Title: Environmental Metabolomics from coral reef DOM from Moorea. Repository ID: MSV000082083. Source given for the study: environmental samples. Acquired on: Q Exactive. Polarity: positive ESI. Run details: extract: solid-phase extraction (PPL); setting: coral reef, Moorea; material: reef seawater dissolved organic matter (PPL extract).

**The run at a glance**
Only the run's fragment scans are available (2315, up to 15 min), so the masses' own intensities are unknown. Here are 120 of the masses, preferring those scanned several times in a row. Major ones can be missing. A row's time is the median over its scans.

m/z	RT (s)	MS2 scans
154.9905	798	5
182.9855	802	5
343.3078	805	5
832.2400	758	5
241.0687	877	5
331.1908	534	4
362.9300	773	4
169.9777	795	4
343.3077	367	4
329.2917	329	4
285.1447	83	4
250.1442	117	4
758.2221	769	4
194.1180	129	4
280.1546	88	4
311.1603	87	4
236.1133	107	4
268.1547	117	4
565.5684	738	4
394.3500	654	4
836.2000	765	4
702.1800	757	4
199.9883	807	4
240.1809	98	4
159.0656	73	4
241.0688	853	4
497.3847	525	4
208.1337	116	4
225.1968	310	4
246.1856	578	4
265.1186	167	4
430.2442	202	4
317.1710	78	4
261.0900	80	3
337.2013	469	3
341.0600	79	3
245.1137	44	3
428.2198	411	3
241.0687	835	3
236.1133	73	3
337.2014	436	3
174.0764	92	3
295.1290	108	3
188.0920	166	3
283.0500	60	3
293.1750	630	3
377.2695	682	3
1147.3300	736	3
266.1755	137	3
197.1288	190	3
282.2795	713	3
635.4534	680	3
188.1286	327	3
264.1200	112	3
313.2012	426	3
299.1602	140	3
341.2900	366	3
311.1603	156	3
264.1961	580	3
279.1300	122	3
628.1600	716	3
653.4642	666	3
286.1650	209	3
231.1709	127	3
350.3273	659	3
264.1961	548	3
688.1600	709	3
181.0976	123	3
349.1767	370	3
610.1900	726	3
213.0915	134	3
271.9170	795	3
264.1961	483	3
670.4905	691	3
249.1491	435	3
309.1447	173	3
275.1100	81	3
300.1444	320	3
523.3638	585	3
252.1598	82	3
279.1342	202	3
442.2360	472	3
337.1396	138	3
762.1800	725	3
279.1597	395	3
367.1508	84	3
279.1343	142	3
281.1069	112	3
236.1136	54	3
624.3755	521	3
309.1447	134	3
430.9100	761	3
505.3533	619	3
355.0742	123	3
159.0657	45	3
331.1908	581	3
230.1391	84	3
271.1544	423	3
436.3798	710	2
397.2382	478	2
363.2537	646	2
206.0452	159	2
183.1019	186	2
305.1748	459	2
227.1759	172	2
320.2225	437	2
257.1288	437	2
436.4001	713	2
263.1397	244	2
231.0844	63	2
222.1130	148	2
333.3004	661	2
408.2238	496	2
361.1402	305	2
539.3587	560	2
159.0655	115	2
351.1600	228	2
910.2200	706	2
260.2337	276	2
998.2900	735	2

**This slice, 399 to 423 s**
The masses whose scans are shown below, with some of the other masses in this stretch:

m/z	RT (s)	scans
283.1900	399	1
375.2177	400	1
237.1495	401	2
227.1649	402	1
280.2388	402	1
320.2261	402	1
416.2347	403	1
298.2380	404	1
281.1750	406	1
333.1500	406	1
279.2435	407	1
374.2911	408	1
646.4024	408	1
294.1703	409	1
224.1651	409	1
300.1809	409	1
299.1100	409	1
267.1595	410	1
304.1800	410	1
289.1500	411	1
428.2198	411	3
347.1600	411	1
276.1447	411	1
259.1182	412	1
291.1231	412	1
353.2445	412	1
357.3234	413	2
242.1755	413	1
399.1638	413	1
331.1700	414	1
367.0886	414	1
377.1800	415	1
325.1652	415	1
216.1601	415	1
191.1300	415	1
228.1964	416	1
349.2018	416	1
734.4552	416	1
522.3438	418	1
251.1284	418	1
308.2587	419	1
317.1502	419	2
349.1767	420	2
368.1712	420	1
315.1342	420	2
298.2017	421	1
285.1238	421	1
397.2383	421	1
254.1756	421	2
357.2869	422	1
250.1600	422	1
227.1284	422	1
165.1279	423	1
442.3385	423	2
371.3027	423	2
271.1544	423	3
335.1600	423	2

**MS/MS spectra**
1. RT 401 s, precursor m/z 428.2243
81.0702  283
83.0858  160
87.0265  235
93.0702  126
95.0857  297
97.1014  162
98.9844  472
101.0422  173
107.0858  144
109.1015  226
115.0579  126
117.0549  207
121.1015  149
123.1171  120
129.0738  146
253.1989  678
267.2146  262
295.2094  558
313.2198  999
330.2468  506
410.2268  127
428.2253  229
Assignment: Losses from the precursor: H3PO4 to 330.2468. Low-mass fragments fit 123.1171 C9H15+, 121.1015 C9H13+, 117.0549 C5H9O3+, 109.1015 C8H13+, 107.0858 C8H11+, 97.1014 C7H13+, 95.0857 C7H11+, 93.0702 C7H9+, 83.0858 C6H11+, 81.0702 C6H9+. Formula: undetermined. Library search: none.

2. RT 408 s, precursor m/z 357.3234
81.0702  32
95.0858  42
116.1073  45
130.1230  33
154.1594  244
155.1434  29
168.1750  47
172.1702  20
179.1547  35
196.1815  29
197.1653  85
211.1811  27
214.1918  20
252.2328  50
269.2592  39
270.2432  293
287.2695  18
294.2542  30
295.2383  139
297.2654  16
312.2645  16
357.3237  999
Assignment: Low-mass fragments fit 172.1702 C10H22NO+, 168.1750 C11H22N+, 155.1434 C10H19O+, 154.1594 C10H20N+, 130.1230 C7H16NO+, 116.1073 C6H14NO+, 95.0858 C7H11+, 81.0702 C6H9+. Formula candidates: C19H41N4O2+ 0.19. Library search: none.

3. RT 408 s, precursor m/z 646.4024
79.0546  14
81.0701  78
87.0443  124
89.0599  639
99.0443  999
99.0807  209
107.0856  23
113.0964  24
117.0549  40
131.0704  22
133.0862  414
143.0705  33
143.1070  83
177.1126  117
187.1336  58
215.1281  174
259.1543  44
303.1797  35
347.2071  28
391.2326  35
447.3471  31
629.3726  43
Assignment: C29H60NO14+; most likely C29H56O14 as [M+NH4]+. No structure assigned. Likely class: Carboxylic acids and derivatives.
Peaks: 81.0701 = C6H9+ | 87.0443 = C4H7O2+ | 89.0599 = C4H9O2+ | 99.0443 = C5H7O2+ | 99.0807 = C6H11O+ | 117.0549 = C5H9O3+ | 133.0862 = C6H13O3+ | 143.1070 = C8H15O2+ | 177.1126 = C8H17O4+ | 187.1336 = C10H19O3+ | 215.1281 = C11H19O4+ | 259.1543 = C13H23O5+
Ranked candidates for C29H56O14 [M+NH4]+: 21% C#CCOCCOCCOCCOCCOCCOCCOCCOCCOCCOCCOCCOCCOCCO | 79% none of these

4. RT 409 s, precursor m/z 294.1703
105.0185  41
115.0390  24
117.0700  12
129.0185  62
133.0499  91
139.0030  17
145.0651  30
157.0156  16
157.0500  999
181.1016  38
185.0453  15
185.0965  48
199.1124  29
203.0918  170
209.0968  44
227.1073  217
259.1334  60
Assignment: Formula candidates: C16H24NO4+ 0.87. If C16H24NO4+: peaks explained: 259.1334 C16H19O3+, 227.1073 C15H15O2+, 209.0968 C15H13O+, 185.0965 C13H13O+, 157.0500 C7H9O4+, 133.0499 C5H9O4+, 129.0185 C5H5O4+, 105.0185 C3H5O4+. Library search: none.

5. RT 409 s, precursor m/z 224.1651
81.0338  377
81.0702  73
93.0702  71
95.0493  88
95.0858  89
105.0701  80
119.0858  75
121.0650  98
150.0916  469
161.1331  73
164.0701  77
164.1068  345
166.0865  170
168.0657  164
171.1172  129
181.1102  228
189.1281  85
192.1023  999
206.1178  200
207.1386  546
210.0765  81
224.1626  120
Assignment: The ion is C13H22NO2+.
Peaks: 81.0338 = C5H5O+ | 81.0702 = C6H9+ | 93.0702 = C7H9+ | 95.0493 = C6H7O+ | 95.0858 = C7H11+ | 105.0701 = C8H9+ | 119.0858 = C9H11+ | 121.0650 = C8H9O+ | 150.0916 = C9H12NO+ loss of C4H10O | 161.1331 = C12H17+ loss of CH5NO2 | 164.1068 = C10H14NO+ loss of C3H8O | 166.0865 = C9H12NO2+ loss of C4H10 | 171.1172 = C13H15+ loss of 2 H2O + NH3 | 181.1102 = C10H15NO2+• | 189.1281 = C13H17O+ loss of H2O + NH3 | 207.1386 = C13H19O2+ loss of NH3 | 224.1626 = C13H22NO2+ (precursor)

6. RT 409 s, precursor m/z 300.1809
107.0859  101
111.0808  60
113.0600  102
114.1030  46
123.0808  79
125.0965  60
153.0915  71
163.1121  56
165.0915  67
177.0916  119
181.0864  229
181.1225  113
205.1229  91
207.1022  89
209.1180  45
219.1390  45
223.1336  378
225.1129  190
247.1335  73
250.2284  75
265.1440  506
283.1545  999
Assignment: C15H26NO5+; most likely C15H22O5 as [M+NH4]+. No structure assigned.
Peaks: 107.0859 = C8H11+ | 111.0808 = C7H11O+ | 113.0600 = C6H9O2+ | 123.0808 = C8H11O+ | 125.0965 = C8H13O+ | 153.0915 = C9H13O2+ | 163.1121 = C11H15O+ | 165.0915 = C10H13O2+ | 181.0864 = C10H13O3+ | 181.1225 = C11H17O2+ | 205.1229 = C13H17O2+ | 207.1022 = C12H15O3+ | 209.1180 = C12H17O3+ loss of C3H9NO2 | 219.1390 = C14H19O2+ | 223.1336 = C13H19O3+ loss of C2H7NO2 | 225.1129 = C12H17O4+ loss of C3H9NO | 247.1335 = C15H19O3+ loss of 2 H2O + NH3 | 265.1440 = C15H21O4+ loss of H2O + NH3 | 283.1545 = C15H23O5+ loss of NH3

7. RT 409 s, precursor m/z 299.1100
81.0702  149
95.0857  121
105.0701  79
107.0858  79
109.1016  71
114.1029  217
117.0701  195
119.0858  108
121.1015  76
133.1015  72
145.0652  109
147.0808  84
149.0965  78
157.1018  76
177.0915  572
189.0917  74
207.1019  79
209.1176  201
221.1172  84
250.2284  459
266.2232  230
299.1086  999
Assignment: Low-mass fragments fit 157.1018 C12H13+, 149.0965 C10H13O+, 133.1015 C10H13+, 121.1015 C9H13+, 119.0858 C9H11+, 117.0701 C9H9+, 114.1029 C5H12N3+, 109.1016 C8H13+, 107.0858 C8H11+, 105.0701 C8H9+, 95.0857 C7H11+, 81.0702 C6H9+. Formula: undetermined. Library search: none.

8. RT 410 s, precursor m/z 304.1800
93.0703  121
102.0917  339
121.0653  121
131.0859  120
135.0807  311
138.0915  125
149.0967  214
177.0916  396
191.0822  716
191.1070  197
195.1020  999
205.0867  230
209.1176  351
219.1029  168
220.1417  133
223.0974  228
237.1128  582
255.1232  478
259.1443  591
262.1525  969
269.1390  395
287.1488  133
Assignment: Low-mass fragments fit 138.0915 C8H12NO+, 131.0859 C10H11+, 102.0917 C5H12NO+, 93.0703 C7H9+. Formula: undetermined. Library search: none.

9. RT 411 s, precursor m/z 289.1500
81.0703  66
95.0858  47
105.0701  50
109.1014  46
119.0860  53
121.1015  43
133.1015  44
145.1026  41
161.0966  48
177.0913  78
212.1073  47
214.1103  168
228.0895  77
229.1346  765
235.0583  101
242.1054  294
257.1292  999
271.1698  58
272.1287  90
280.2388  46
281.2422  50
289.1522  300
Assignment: Low-mass fragments fit 81.0703 C6H9+. Formula: undetermined. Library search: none.

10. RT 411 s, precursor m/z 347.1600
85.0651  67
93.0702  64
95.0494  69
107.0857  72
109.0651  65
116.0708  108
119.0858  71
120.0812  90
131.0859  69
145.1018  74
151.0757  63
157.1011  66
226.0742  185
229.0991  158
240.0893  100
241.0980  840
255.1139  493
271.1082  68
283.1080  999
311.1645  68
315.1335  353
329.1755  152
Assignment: C18H23N2O5+; most likely C18H22N2O5 as [M+H]+. No structure assigned.
Peaks: 85.0651 = C5H9O+ | 93.0702 = C7H9+ | 95.0494 = C6H7O+ | 107.0857 = C8H11+ | 109.0651 = C7H9O+ | 116.0708 = C5H10NO2+ | 119.0858 = C9H11+ | 120.0812 = C8H10N+ | 131.0859 = C10H11+ | 145.1018 = C11H13+ | 151.0757 = C9H11O2+ | 157.1011 = C12H13+ | 226.0742 = C13H10N2O2+• | 241.0980 = C14H13N2O2+ | 255.1139 = C15H15N2O2+ loss of C3H8O3 | 271.1082 = C15H15N2O3+ loss of C3H8O2 | 283.1080 = C16H15N2O3+

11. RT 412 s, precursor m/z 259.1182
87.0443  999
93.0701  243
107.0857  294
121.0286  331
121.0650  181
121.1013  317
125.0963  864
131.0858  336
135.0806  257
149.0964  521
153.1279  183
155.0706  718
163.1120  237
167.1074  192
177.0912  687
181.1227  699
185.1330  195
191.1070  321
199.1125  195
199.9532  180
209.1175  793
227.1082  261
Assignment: C12H19O6+; most likely C12H18O6 as [M+H]+. No structure assigned.
Peaks: 87.0443 = C4H7O2+ | 93.0701 = C7H9+ | 107.0857 = C8H11+ | 121.0286 = C7H5O2+ | 121.0650 = C8H9O+ | 121.1013 = C9H13+ | 125.0963 = C8H13O+ | 131.0858 = C10H11+ | 135.0806 = C9H11O+ | 149.0964 = C10H13O+ | 153.1279 = C10H17O+ | 155.0706 = C8H11O3+ | 163.1120 = C11H15O+ loss of CH4O5 | 167.1074 = C10H15O2+ loss of C2H4O4 | 177.0912 = C11H13O2+ | 181.1227 = C11H17O2+ loss of CH2O4

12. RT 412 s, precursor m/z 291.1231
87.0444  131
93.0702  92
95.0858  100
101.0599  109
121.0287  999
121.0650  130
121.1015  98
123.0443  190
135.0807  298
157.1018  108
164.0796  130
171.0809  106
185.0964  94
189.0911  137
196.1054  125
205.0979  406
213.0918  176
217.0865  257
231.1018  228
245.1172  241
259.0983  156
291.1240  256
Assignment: C16H19O5+; most likely C16H18O5 as [M+H]+. No structure assigned.
Peaks: 87.0444 = C4H7O2+ | 93.0702 = C7H9+ | 95.0858 = C7H11+ | 101.0599 = C5H9O2+ | 121.0287 = C7H5O2+ | 121.0650 = C8H9O+ | 121.1015 = C9H13+ | 123.0443 = C7H7O2+ | 135.0807 = C9H11O+ | 157.1018 = C12H13+ | 171.0809 = C12H11O+ | 185.0964 = C13H13O+ | 189.0911 = C12H13O2+ | 213.0918 = C14H13O2+ loss of C2H6O3 | 217.0865 = C13H13O3+ loss of C3H6O2 | 231.1018 = C14H15O3+ loss of C2H4O2 | 245.1172 = C15H17O3+ loss of CH2O2 | 291.1240 = C16H19O5+ (precursor)

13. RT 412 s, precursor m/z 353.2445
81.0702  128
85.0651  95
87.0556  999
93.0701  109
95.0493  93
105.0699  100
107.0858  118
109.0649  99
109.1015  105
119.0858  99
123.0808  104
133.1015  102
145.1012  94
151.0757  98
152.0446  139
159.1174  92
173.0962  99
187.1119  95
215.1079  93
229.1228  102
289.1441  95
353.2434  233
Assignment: Low-mass fragments fit 159.1174 C12H15+, 151.0757 C9H11O2+, 145.1012 C11H13+, 133.1015 C10H13+, 123.0808 C8H11O+, 119.0858 C9H11+, 109.1015 C8H13+, 109.0649 C7H9O+, 107.0858 C8H11+, 105.0699 C8H9+, 95.0493 C6H7O+, 93.0701 C7H9+, 87.0556 C3H7N2O+, 85.0651 C5H9O+, 81.0702 C6H9+. Formula candidates: C19H33N2O4+ 0.41. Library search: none.

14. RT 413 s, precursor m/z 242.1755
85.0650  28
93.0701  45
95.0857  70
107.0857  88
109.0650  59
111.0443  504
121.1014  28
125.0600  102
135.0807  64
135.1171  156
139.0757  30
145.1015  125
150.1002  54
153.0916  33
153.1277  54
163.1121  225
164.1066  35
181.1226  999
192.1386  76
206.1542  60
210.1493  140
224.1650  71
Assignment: The ion is C13H24NO3+.
Peaks: 93.0701 = C7H9+ | 95.0857 = C7H11+ | 107.0857 = C8H11+ | 109.0650 = C7H9O+ | 111.0443 = C6H7O2+ | 125.0600 = C7H9O2+ | 135.1171 = C10H15+ | 145.1015 = C11H13+ | 153.1277 = C10H17O+ loss of C3H7NO2 | 163.1121 = C11H15O+ | 181.1226 = C11H17O2+ loss of C2H7NO | 192.1386 = C12H18NO+ | 206.1542 = C13H20NO+ loss of 2 H2O | 210.1493 = C12H20NO2+ loss of CH4O | 224.1650 = C13H22NO2+ loss of H2O

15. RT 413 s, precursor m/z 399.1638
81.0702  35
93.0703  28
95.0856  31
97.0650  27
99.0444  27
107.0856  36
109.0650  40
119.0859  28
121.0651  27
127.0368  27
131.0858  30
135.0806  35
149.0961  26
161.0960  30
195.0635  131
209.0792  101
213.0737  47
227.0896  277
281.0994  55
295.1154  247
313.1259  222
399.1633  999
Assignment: C17H28NaO9+; most likely C17H28O9 as [M+Na]+. No structure assigned.
Peaks: 81.0702 = C6H9+ | 93.0703 = C7H9+ | 95.0856 = C7H11+ | 97.0650 = C6H9O+ | 99.0444 = C5H7O2+ | 107.0856 = C8H11+ | 109.0650 = C7H9O+ | 119.0859 = C9H11+ | 121.0651 = C8H9O+ | 127.0368 = C4H8NaO3+ | 131.0858 = C10H11+ | 135.0806 = C9H11O+ | 149.0961 = C10H13O+ | 161.0960 = C11H13O+ | 195.0635 = C8H12NaO4+ | 209.0792 = C9H14NaO4+ | 213.0737 = C8H14NaO5+ | 227.0896 = C9H16NaO5+ | 281.0994 = C12H18NaO6+ | 295.1154 = C13H20NaO6+ | 313.1259 = C13H22NaO7+ loss of C4H6O2 | 399.1633 = C17H28NaO9+ (precursor)
Ranked candidates for C17H28O9 [M+Na]+: 10% COC(=O)CC(C)OC(=O)CC(C)OC(=O)CC(C)OC(=O)CC(C)O (in silico) | 90% none of these

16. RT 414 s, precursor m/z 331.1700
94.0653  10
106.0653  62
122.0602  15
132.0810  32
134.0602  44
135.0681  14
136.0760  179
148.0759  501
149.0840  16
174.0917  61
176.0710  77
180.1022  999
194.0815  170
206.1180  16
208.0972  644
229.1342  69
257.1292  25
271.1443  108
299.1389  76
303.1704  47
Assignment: Low-mass fragments fit 136.0760 C8H10NO+, 106.0653 C7H8N+. Often a marker: 136.0760 (tyrosine immonium); isomers are possible. Formula: undetermined. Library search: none.

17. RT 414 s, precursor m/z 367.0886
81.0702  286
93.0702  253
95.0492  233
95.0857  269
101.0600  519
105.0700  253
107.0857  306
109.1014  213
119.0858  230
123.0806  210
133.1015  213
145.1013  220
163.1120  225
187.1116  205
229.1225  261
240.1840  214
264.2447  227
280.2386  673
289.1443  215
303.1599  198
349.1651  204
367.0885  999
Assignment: Low-mass fragments fit 163.1120 C11H15O+, 145.1013 C11H13+, 133.1015 C10H13+, 123.0806 C8H11O+, 119.0858 C9H11+, 109.1014 C8H13+, 107.0857 C8H11+, 105.0700 C8H9+, 101.0600 C5H9O2+, 95.0857 C7H11+, 95.0492 C6H7O+, 93.0702 C7H9+, 81.0702 C6H9+. Formula: undetermined. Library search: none.

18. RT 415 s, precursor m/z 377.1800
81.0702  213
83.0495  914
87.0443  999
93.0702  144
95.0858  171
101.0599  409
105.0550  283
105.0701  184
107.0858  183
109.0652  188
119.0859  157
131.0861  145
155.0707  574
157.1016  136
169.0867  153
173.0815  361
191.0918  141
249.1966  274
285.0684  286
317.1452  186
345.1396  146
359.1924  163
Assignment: C17H29O9+; most likely C17H28O9 as [M+H]+. No structure assigned.
Peaks: 81.0702 = C6H9+ | 83.0495 = C5H7O+ | 87.0443 = C4H7O2+ | 93.0702 = C7H9+ | 95.0858 = C7H11+ | 101.0599 = C5H9O2+ | 105.0550 = C4H9O3+ | 105.0701 = C8H9+ | 107.0858 = C8H11+ | 109.0652 = C7H9O+ | 119.0859 = C9H11+ | 131.0861 = C10H11+ | 155.0707 = C8H11O3+ | 157.1016 = C12H13+ | 169.0867 = C9H13O3+ | 173.0815 = C8H13O4+ | 191.0918 = C8H15O5+

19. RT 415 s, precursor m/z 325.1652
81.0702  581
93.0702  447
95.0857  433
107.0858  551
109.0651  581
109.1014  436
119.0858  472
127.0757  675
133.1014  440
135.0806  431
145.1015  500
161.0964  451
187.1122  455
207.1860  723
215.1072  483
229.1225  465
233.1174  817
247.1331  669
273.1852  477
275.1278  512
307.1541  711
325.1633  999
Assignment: C17H25O6+; most likely C17H24O6 as [M+H]+. No structure assigned.
Peaks: 81.0702 = C6H9+ | 93.0702 = C7H9+ | 95.0857 = C7H11+ | 107.0858 = C8H11+ | 109.0651 = C7H9O+ | 109.1014 = C8H13+ | 119.0858 = C9H11+ | 127.0757 = C7H11O2+ | 133.1014 = C10H13+ | 135.0806 = C9H11O+ | 145.1015 = C11H13+ | 161.0964 = C11H13O+ | 187.1122 = C13H15O+ | 215.1072 = C14H15O2+ | 229.1225 = C15H17O2+ | 233.1174 = C14H17O3+ loss of C3H8O3 | 247.1331 = C15H19O3+ loss of C2H6O3 | 275.1278 = C16H19O4+ | 307.1541 = C17H23O5+ loss of H2O | 325.1633 = C17H25O6+ (precursor)

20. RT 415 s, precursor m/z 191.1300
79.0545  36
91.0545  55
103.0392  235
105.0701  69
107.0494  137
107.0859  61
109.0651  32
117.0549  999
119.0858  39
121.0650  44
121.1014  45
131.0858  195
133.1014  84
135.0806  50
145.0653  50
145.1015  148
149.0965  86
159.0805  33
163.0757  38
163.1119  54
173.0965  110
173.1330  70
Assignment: Low-mass fragments fit 163.1119 C11H15O+, 149.0965 C10H13O+, 145.1015 C11H13+, 133.1014 C10H13+, 131.0858 C10H11+, 117.0549 C5H9O3+. Formula: undetermined. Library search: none.

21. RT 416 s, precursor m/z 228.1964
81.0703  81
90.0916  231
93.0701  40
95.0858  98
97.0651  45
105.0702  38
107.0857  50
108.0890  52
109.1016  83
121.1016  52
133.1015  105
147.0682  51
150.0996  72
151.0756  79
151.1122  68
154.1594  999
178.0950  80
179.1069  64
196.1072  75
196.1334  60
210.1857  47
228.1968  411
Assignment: The ion is C13H26NO2+.
Peaks: 81.0703 = C6H9+ | 90.0916 = C4H12NO+ | 95.0858 = C7H11+ | 97.0651 = C6H9O+ | 107.0857 = C8H11+ | 109.1016 = C8H13+ | 121.1016 = C9H13+ | 133.1015 = C10H13+ | 151.1122 = C10H15O+ | 154.1594 = C10H20N+ loss of C3H6O2 | 210.1857 = C13H24NO+ loss of H2O | 228.1968 = C13H26NO2+ (precursor)

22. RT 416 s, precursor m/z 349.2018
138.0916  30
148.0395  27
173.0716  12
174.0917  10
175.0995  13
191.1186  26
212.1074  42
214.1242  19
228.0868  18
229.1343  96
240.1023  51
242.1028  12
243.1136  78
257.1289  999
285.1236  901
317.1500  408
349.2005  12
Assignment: The ion is C20H29O5+. A better scan would help confirm this. Some main peaks are unassigned, so the spectrum may be mixed.

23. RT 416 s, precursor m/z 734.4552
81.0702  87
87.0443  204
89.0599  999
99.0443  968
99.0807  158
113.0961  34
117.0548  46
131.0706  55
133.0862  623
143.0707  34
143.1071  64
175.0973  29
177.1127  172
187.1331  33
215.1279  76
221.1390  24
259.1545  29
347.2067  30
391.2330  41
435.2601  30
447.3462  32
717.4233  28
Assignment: C33H68NO16+; most likely C33H64O16 as [M+NH4]+. No structure assigned.
Peaks: 81.0702 = C6H9+ | 87.0443 = C4H7O2+ | 89.0599 = C4H9O2+ | 99.0443 = C5H7O2+ | 99.0807 = C6H11O+ | 117.0548 = C5H9O3+ | 131.0706 = C6H11O3+ | 133.0862 = C6H13O3+ | 143.1071 = C8H15O2+ | 177.1127 = C8H17O4+ | 215.1279 = C11H19O4+ | 391.2330 = C19H35O8+

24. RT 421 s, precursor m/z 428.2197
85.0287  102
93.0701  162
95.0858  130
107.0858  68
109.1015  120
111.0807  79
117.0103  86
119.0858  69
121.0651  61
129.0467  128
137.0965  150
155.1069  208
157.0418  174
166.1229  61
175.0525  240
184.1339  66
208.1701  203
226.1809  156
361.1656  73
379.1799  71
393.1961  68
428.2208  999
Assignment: Low-mass fragments fit 166.1229 C10H16NO+, 155.1069 C9H15O2+, 137.0965 C9H13O+, 121.0651 C8H9O+, 119.0858 C9H11+, 111.0807 C7H11O+, 109.1015 C8H13+, 107.0858 C8H11+, 95.0858 C7H11+, 93.0701 C7H9+, 85.0287 C4H5O2+. Formula candidates: C21H35NO6P+ 0.08. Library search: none.

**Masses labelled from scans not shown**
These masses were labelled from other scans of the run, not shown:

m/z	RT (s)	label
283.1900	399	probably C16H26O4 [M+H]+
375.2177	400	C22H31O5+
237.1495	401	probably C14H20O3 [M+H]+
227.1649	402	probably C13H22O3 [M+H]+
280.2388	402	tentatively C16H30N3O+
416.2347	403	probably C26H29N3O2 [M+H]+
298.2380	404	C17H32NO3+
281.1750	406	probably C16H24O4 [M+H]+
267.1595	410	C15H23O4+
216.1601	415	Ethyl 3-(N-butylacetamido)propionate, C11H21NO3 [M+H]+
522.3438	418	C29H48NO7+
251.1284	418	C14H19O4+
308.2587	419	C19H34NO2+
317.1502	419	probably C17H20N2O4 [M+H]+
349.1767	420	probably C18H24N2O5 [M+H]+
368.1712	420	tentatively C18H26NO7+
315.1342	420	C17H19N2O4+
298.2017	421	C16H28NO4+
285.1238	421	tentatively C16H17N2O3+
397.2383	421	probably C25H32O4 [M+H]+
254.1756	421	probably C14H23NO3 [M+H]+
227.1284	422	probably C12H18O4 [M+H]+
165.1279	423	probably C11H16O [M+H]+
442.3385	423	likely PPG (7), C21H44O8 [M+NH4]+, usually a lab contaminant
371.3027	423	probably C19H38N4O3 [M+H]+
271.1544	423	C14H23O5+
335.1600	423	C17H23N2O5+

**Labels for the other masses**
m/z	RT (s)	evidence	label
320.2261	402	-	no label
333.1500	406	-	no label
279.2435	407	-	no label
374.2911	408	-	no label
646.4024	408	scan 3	probably C29H56O14 [M+NH4]+
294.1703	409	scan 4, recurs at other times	no label (perhaps background, or a peak's tail)
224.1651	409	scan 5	C13H22NO2+
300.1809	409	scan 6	probably C15H22O5 [M+NH4]+
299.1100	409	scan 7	no label
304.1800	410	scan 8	no label
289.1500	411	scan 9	no label
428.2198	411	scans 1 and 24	no label
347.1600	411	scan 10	probably C18H22N2O5 [M+H]+
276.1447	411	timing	probably [M+NH4]+ of the molecule that gives 259.1182 (C12H18O6)
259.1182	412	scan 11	probably C12H18O6 [M+H]+
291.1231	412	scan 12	probably C16H18O5 [M+H]+
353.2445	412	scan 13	no label
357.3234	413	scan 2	no label
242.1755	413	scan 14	C13H24NO3+
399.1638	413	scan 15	probably C17H28O9 [M+Na]+
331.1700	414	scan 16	no label
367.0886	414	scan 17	no label
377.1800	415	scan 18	probably C17H28O9 [M+H]+
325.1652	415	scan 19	probably C17H24O6 [M+H]+
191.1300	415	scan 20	no label
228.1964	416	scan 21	C13H26NO2+
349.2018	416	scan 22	probably C20H29O5+ (the spectrum may be mixed)
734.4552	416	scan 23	probably C33H64O16 [M+NH4]+
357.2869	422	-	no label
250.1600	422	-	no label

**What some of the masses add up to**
- At 412 s, 2 masses probably come from one molecule, C12H18O6: 259.1182 [M+H]+ and 276.1447 [M+NH4]+.